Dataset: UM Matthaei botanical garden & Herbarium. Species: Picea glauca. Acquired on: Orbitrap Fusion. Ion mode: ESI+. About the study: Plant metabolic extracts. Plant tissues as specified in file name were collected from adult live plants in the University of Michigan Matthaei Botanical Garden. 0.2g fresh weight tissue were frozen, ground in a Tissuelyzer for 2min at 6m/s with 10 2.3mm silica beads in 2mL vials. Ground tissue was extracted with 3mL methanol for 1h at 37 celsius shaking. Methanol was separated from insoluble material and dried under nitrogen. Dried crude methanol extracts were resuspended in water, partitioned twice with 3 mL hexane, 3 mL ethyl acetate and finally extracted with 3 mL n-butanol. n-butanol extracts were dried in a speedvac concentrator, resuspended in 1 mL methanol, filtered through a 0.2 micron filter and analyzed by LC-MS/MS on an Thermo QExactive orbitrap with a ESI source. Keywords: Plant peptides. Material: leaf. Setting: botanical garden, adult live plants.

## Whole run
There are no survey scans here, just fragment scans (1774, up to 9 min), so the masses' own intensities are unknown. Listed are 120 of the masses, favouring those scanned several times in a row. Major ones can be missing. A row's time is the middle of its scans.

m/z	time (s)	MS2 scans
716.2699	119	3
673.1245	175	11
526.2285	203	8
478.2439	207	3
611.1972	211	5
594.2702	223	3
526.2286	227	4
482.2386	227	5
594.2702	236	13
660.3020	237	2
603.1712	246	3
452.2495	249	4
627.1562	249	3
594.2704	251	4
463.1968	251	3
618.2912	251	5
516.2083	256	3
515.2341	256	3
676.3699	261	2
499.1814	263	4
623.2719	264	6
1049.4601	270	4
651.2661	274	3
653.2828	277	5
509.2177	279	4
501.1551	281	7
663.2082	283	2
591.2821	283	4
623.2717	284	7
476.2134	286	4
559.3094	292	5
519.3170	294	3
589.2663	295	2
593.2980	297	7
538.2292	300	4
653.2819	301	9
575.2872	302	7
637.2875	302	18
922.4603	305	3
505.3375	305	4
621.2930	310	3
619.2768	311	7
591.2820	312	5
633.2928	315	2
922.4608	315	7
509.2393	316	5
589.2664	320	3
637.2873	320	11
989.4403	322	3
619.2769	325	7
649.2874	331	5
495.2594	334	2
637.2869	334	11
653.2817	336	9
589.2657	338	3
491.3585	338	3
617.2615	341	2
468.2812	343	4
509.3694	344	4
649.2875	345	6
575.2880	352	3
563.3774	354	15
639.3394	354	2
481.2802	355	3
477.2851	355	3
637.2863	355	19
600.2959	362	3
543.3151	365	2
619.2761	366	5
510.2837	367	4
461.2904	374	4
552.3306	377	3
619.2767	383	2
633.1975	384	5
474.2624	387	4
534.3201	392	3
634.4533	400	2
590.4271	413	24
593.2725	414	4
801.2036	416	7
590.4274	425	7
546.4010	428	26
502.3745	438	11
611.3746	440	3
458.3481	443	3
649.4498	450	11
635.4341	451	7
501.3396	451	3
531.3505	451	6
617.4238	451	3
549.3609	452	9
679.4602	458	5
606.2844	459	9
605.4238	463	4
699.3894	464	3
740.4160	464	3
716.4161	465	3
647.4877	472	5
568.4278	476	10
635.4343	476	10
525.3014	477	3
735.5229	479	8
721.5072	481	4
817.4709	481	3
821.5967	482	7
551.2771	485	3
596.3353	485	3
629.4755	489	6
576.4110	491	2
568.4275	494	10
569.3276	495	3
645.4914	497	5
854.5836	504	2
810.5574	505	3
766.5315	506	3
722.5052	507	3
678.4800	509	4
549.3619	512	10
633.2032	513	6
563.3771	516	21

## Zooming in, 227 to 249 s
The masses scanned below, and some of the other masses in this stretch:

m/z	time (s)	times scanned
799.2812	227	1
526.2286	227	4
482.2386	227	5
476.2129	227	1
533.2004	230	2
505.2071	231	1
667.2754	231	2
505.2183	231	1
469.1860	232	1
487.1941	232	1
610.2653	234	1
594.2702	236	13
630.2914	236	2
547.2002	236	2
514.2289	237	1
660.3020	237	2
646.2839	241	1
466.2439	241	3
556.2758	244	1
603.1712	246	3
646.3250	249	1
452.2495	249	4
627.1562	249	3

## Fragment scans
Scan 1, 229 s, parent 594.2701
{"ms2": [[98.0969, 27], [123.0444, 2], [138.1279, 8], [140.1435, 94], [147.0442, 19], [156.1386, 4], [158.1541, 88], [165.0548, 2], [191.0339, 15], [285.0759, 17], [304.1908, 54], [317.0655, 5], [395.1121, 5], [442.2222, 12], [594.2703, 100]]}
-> C33H40NO9+; most likely C33H39NO9 as [M+H]+. No structure assigned.
Assigned peaks: m/z 594.2703 C33H40NO9+ (precursor); m/z 442.2222 C25H32NO6+; m/z 395.1121 C22H19O7+; m/z 317.0655 C16H13O7+; m/z 304.1908 C18H26NO3+; m/z 285.0759 C16H13O5+; m/z 191.0339 C10H7O4+; m/z 158.1541 C9H20NO+; m/z 156.1386 C9H18NO+; m/z 147.0442 C9H7O2+; m/z 140.1435 C9H18N+; m/z 138.1279 C9H16N+; m/z 98.0969 C6H12N+

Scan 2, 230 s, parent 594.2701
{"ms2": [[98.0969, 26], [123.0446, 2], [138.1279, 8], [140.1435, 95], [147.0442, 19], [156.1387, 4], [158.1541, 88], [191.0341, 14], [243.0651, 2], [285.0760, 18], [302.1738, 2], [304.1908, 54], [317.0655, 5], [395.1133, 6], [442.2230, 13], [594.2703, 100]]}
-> C33H40NO9+; most likely C33H39NO9 as [M+H]+. No structure assigned.
Assigned peaks: m/z 594.2703 C33H40NO9+ (precursor); m/z 442.2230 C25H32NO6+; m/z 395.1133 C22H19O7+; m/z 317.0655 C16H13O7+; m/z 304.1908 C18H26NO3+; m/z 285.0760 C16H13O5+; m/z 191.0341 C10H7O4+; m/z 158.1541 C9H20NO+; m/z 156.1387 C9H18NO+; m/z 147.0442 C9H7O2+; m/z 140.1435 C9H18N+; m/z 138.1279 C9H16N+; m/z 98.0969 C6H12N+

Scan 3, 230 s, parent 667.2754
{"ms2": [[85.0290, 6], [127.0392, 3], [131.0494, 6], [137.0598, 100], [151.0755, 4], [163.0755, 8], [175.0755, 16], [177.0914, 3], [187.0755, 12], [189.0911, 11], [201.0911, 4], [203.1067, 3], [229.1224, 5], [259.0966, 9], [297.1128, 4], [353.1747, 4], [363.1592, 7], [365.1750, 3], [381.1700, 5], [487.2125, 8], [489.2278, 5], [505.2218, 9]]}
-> Tentative composition C36H43O12+.
Assigned peaks: m/z 505.2218 C30H33O7+; m/z 489.2278 C30H33O6+; m/z 487.2125 C30H31O6+; m/z 381.1700 C23H25O5+; m/z 363.1592 C23H23O4+; m/z 353.1747 C22H25O4+; m/z 259.0966 C15H15O4+; m/z 229.1224 C15H17O2+; m/z 189.0911 C12H13O2+; m/z 187.0755 C12H11O2+; m/z 175.0755 C11H11O2+; m/z 163.0755 C10H11O2+; m/z 151.0755 C9H11O2+; m/z 137.0598 C8H9O2+; m/z 131.0494 C9H7O+; m/z 85.0290 C4H5O2+

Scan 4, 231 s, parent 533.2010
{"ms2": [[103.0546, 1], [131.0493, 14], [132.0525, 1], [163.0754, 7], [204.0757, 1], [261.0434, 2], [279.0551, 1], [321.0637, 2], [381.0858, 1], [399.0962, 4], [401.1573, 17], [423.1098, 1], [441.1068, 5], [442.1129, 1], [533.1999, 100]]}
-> The ion is C27H33O11+. This scan alone may not settle the call.

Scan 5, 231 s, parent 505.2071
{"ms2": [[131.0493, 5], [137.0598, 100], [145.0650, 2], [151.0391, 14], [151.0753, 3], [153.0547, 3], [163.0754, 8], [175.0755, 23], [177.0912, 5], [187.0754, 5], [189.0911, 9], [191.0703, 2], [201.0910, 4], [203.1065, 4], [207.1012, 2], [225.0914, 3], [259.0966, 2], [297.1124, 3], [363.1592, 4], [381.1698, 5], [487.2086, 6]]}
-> C26H33O10+; most likely C26H32O10 as [M+H]+. No structure assigned.
Assigned peaks: m/z 381.1698 C23H25O5+; m/z 189.0911 C12H13O2+; m/z 187.0754 C12H11O2+; m/z 177.0912 C11H13O2+; m/z 175.0755 C11H11O2+; m/z 163.0754 C10H11O2+; m/z 151.0391 C8H7O3+; m/z 137.0598 C8H9O2+; m/z 131.0493 C9H7O+

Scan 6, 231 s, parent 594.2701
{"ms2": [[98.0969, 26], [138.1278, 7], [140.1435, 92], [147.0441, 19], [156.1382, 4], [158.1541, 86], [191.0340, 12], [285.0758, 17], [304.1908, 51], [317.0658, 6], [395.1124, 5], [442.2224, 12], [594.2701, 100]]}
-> C33H40NO9+; most likely C33H39NO9 as [M+H]+. No structure assigned.
Assigned peaks: m/z 594.2701 C33H40NO9+ (precursor); m/z 442.2224 C25H32NO6+; m/z 395.1124 C22H19O7+; m/z 317.0658 C16H13O7+; m/z 304.1908 C18H26NO3+; m/z 285.0758 C16H13O5+; m/z 191.0340 C10H7O4+; m/z 158.1541 C9H20NO+; m/z 156.1382 C9H18NO+; m/z 147.0441 C9H7O2+; m/z 140.1435 C9H18N+; m/z 138.1278 C9H16N+; m/z 98.0969 C6H12N+

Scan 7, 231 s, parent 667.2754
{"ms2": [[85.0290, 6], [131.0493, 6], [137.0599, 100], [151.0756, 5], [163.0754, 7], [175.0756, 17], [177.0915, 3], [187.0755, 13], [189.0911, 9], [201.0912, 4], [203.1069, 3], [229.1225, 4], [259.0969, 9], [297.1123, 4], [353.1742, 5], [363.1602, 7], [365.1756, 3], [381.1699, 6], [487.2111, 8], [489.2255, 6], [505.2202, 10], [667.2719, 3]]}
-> Tentative composition C36H43O12+.
Assigned peaks: m/z 667.2719 C36H43O12+ (precursor); m/z 505.2202 C30H33O7+; m/z 489.2255 C30H33O6+; m/z 487.2111 C30H31O6+; m/z 381.1699 C23H25O5+; m/z 363.1602 C23H23O4+; m/z 353.1742 C22H25O4+; m/z 259.0969 C15H15O4+; m/z 189.0911 C12H13O2+; m/z 187.0755 C12H11O2+; m/z 175.0756 C11H11O2+; m/z 163.0754 C10H11O2+; m/z 151.0756 C9H11O2+; m/z 137.0599 C8H9O2+; m/z 131.0493 C9H7O+; m/z 85.0290 C4H5O2+

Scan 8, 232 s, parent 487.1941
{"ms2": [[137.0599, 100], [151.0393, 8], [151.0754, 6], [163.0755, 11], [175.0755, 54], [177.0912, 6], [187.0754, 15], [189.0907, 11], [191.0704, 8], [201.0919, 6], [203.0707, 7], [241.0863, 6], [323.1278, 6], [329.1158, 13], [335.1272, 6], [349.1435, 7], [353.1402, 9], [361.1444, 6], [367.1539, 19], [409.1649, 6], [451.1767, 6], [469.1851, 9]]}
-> Tentative composition C21H31N2O11+. This scan alone may not settle the call.
Assigned peaks: m/z 361.1444 C11H25N2O11+; m/z 323.1278 C20H19O4+; m/z 241.0863 C15H13O3+; m/z 203.0707 C12H11O3+; m/z 201.0919 C13H13O2+; m/z 191.0704 C11H11O3+; m/z 189.0907 C12H13O2+; m/z 187.0754 C12H11O2+; m/z 177.0912 C11H13O2+; m/z 175.0755 C11H11O2+; m/z 163.0755 C10H11O2+; m/z 151.0754 C9H11O2+; m/z 151.0393 C8H7O3+; m/z 137.0599 C8H9O2+

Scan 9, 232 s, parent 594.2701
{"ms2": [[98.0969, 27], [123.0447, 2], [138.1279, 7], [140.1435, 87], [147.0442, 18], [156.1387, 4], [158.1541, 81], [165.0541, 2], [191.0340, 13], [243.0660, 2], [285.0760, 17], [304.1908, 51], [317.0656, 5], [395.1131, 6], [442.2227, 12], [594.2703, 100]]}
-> C33H40NO9+; most likely C33H39NO9 as [M+H]+. No structure assigned.
Assigned peaks: m/z 594.2703 C33H40NO9+ (precursor); m/z 442.2227 C25H32NO6+; m/z 395.1131 C22H19O7+; m/z 317.0656 C16H13O7+; m/z 304.1908 C18H26NO3+; m/z 285.0760 C16H13O5+; m/z 191.0340 C10H7O4+; m/z 158.1541 C9H20NO+; m/z 156.1387 C9H18NO+; m/z 147.0442 C9H7O2+; m/z 140.1435 C9H18N+; m/z 138.1279 C9H16N+; m/z 98.0969 C6H12N+

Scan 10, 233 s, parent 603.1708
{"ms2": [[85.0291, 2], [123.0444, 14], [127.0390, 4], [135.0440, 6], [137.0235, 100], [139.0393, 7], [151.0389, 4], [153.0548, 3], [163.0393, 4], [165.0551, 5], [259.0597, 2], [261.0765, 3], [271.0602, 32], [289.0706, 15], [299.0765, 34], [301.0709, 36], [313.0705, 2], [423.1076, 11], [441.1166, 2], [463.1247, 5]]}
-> The ion is C29H31O14+.
Assigned peaks: m/z 463.1247 C22H23O11+; m/z 423.1076 C23H19O8+; m/z 301.0709 C16H13O6+; m/z 299.0765 C13H15O8+; m/z 289.0706 C15H13O6+; m/z 271.0602 C15H11O5+; m/z 165.0551 C9H9O3+; m/z 139.0393 C7H7O3+; m/z 137.0235 C7H5O3+; m/z 135.0440 C8H7O2+; m/z 123.0444 C7H7O2+

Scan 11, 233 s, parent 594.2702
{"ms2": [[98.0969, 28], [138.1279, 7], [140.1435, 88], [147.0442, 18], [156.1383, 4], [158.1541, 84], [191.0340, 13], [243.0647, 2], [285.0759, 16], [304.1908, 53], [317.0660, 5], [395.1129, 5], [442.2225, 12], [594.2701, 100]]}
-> C33H40NO9+; most likely C33H39NO9 as [M+H]+. No structure assigned.
Assigned peaks: m/z 594.2701 C33H40NO9+ (precursor); m/z 442.2225 C25H32NO6+; m/z 395.1129 C22H19O7+; m/z 317.0660 C16H13O7+; m/z 304.1908 C18H26NO3+; m/z 285.0759 C16H13O5+; m/z 191.0340 C10H7O4+; m/z 158.1541 C9H20NO+; m/z 156.1383 C9H18NO+; m/z 147.0442 C9H7O2+; m/z 140.1435 C9H18N+; m/z 138.1279 C9H16N+; m/z 98.0969 C6H12N+

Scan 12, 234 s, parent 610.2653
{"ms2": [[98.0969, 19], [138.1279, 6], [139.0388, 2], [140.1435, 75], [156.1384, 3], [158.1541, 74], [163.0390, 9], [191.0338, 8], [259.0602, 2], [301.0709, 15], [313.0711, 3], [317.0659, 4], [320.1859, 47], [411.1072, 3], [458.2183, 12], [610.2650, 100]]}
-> Ranked ion formulas (unconfirmed): C33H40NO10+ 0.53. Under C33H40NO10+: peaks explained: 458.2183 C25H32NO7+, 320.1859 C18H26NO4+, 317.0659 C16H13O7+, 301.0709 C16H13O6+, 191.0338 C10H7O4+, 163.0390 C9H7O3+, 158.1541 C9H20NO+, 140.1435 C9H18N+, 138.1279 C9H16N+, 98.0969 C6H12N+.

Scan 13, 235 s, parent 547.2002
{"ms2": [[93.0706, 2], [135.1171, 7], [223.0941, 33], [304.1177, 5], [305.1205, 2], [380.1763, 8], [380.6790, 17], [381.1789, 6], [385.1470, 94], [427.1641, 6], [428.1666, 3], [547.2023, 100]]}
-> C22H36NaO14+; most likely C22H36O14 as [M+Na]+. No structure assigned. This scan alone may not settle the call.
Assigned peaks: m/z 547.2023 C22H36NaO14+ (precursor); m/z 385.1470 C16H26NaO9+; m/z 223.0941 C10H16NaO4+; m/z 135.1171 C10H15+

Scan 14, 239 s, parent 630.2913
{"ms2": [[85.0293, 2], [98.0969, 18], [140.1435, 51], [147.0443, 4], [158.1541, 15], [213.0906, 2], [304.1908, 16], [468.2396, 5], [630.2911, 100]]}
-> Neutral losses: C6H10O5 to 468.2396. Ranked ion formulas (unconfirmed): C33H44NO11+ 0.57. Under C33H44NO11+: peaks explained: 468.2396 C27H34NO6+, 304.1908 C18H26NO3+, 213.0906 C14H13O2+, 158.1541 C9H20NO+, 147.0443 C9H7O2+.

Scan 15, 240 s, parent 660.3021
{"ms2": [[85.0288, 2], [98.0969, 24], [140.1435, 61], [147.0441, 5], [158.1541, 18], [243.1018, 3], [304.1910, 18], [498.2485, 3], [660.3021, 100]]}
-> Ranked ion formulas (unconfirmed): C34H46NO12+ 0.59. Under C34H46NO12+: fragment formulas: 498.2485 C28H36NO7+, 304.1910 C18H26NO3+, 243.1018 C15H15O3+, 158.1541 C9H20NO+, 147.0441 C9H7O2+.

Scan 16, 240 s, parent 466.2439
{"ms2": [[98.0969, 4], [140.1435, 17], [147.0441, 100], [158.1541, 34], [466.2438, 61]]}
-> Tentative composition C24H36NO8+. Class: Organooxygen compounds.
Assigned peaks: m/z 466.2438 C24H36NO8+ (precursor); m/z 158.1541 C9H20NO+; m/z 147.0441 C9H7O2+; m/z 140.1435 C9H18N+; m/z 98.0969 C6H12N+

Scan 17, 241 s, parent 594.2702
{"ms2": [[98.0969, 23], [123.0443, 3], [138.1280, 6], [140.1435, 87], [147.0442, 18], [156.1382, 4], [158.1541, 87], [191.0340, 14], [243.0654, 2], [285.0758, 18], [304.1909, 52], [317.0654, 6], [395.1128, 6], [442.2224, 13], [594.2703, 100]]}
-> C33H40NO9+; most likely C33H39NO9 as [M+H]+. No structure assigned.
Assigned peaks: m/z 594.2703 C33H40NO9+ (precursor); m/z 442.2224 C25H32NO6+; m/z 395.1128 C22H19O7+; m/z 317.0654 C16H13O7+; m/z 304.1909 C18H26NO3+; m/z 285.0758 C16H13O5+; m/z 191.0340 C10H7O4+; m/z 158.1541 C9H20NO+; m/z 156.1382 C9H18NO+; m/z 147.0442 C9H7O2+; m/z 140.1435 C9H18N+; m/z 138.1280 C9H16N+; m/z 98.0969 C6H12N+

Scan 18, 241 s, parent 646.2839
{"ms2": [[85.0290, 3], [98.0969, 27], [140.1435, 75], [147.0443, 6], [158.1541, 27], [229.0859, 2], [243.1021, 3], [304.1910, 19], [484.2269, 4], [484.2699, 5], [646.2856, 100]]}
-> Low-mass fragments fit 158.1541 C9H20NO+, 140.1435 C9H18N+, 98.0969 C6H12N+. Ranked ion formulas (unconfirmed): C31H45NNaO12+ 0.18; C33H44NO12+ 0.10.

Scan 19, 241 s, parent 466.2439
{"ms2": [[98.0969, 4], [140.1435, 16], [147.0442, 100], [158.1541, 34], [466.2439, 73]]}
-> Tentative composition C24H36NO8+. Class: Organooxygen compounds.
Assigned peaks: m/z 466.2439 C24H36NO8+ (precursor); m/z 158.1541 C9H20NO+; m/z 147.0442 C9H7O2+; m/z 140.1435 C9H18N+; m/z 98.0969 C6H12N+

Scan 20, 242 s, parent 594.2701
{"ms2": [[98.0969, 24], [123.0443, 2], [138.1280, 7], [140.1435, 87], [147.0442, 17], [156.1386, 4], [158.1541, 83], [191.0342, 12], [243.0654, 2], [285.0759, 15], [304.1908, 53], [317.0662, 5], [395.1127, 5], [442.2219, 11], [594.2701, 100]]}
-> C33H40NO9+; most likely C33H39NO9 as [M+H]+. No structure assigned.
Assigned peaks: m/z 594.2701 C33H40NO9+ (precursor); m/z 442.2219 C25H32NO6+; m/z 395.1127 C22H19O7+; m/z 317.0662 C16H13O7+; m/z 304.1908 C18H26NO3+; m/z 285.0759 C16H13O5+; m/z 191.0342 C10H7O4+; m/z 158.1541 C9H20NO+; m/z 156.1386 C9H18NO+; m/z 147.0442 C9H7O2+; m/z 140.1435 C9H18N+; m/z 138.1280 C9H16N+; m/z 98.0969 C6H12N+

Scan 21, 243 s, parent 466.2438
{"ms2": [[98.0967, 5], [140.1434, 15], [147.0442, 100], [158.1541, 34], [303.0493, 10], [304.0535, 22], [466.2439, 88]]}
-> C24H36NO8+; most likely C24H35NO8 as [M+H]+. No structure assigned.
Ranked candidates for C24H35NO8 [M+H]+: 14% CC(CC1CCCCN1C)OC(=O)C=Cc1ccc(OC2OC(CO)C(O)C(O)C2O)cc1 (in silico); 86% none of these
Assigned peaks: m/z 466.2439 C24H36NO8+ (precursor); m/z 158.1541 C9H20NO+; m/z 147.0442 C9H7O2+; m/z 140.1434 C9H18N+; m/z 98.0967 C6H12N+

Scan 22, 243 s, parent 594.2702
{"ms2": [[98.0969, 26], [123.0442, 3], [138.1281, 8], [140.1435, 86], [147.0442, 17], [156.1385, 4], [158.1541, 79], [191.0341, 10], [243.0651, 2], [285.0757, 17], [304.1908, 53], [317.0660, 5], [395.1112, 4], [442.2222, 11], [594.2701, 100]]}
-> C33H40NO9+; most likely C33H39NO9 as [M+H]+. No structure assigned.
Assigned peaks: m/z 594.2701 C33H40NO9+ (precursor); m/z 442.2222 C25H32NO6+; m/z 395.1112 C22H19O7+; m/z 317.0660 C16H13O7+; m/z 304.1908 C18H26NO3+; m/z 285.0757 C16H13O5+; m/z 191.0341 C10H7O4+; m/z 158.1541 C9H20NO+; m/z 156.1385 C9H18NO+; m/z 147.0442 C9H7O2+; m/z 140.1435 C9H18N+; m/z 138.1281 C9H16N+; m/z 98.0969 C6H12N+

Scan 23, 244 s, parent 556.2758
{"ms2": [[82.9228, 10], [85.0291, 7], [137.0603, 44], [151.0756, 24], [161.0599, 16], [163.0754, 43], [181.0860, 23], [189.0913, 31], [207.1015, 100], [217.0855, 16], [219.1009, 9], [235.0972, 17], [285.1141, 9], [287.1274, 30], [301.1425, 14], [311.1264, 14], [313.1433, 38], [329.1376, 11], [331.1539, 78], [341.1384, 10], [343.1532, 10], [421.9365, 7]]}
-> Tentative composition C27H42NO11+.
Assigned peaks: m/z 331.1539 C19H23O5+; m/z 301.1425 C18H21O4+; m/z 287.1274 C17H19O4+; m/z 235.0972 C13H15O4+; m/z 219.1009 C13H15O3+; m/z 217.0855 C13H13O3+; m/z 207.1015 C12H15O3+; m/z 189.0913 C12H13O2+; m/z 181.0860 C10H13O3+; m/z 163.0754 C10H11O2+; m/z 161.0599 C10H9O2+; m/z 151.0756 C9H11O2+; m/z 137.0603 C8H9O2+; m/z 85.0291 C4H5O2+

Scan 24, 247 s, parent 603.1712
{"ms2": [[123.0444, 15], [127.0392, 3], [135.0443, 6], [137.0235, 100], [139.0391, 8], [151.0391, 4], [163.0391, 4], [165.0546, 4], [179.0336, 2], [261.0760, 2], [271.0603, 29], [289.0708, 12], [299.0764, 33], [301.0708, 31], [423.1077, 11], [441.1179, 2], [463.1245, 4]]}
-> The ion is C29H31O14+.
Assigned peaks: m/z 423.1077 C23H19O8+; m/z 301.0708 C16H13O6+; m/z 299.0764 C13H15O8+; m/z 289.0708 C15H13O6+; m/z 271.0603 C15H11O5+; m/z 165.0546 C9H9O3+; m/z 139.0391 C7H7O3+; m/z 137.0235 C7H5O3+; m/z 135.0443 C8H7O2+; m/z 123.0444 C7H7O2+

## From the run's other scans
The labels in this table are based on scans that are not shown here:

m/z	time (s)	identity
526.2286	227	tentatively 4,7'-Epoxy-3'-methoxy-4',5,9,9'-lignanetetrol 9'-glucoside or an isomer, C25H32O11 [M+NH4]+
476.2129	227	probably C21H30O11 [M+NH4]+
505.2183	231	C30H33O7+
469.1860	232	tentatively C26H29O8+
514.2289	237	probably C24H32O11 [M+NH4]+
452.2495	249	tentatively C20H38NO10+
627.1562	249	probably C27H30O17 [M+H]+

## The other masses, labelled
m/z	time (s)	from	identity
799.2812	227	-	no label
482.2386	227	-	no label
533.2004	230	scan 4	probably C27H33O11+
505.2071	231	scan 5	probably C26H32O10 [M+H]+
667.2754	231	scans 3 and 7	tentatively C36H43O12+
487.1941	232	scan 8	tentatively C21H31N2O11+
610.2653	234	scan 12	no label
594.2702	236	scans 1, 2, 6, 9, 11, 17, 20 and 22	probably C33H39NO9 [M+H]+
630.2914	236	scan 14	no label
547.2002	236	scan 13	probably C22H36O14 [M+Na]+
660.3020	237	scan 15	no label
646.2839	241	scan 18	no label
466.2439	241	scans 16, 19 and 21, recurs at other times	probably C24H35NO8 [M+H]+ (perhaps background, or a peak's tail)
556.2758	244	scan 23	tentatively C27H42NO11+
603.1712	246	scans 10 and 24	C29H31O14+
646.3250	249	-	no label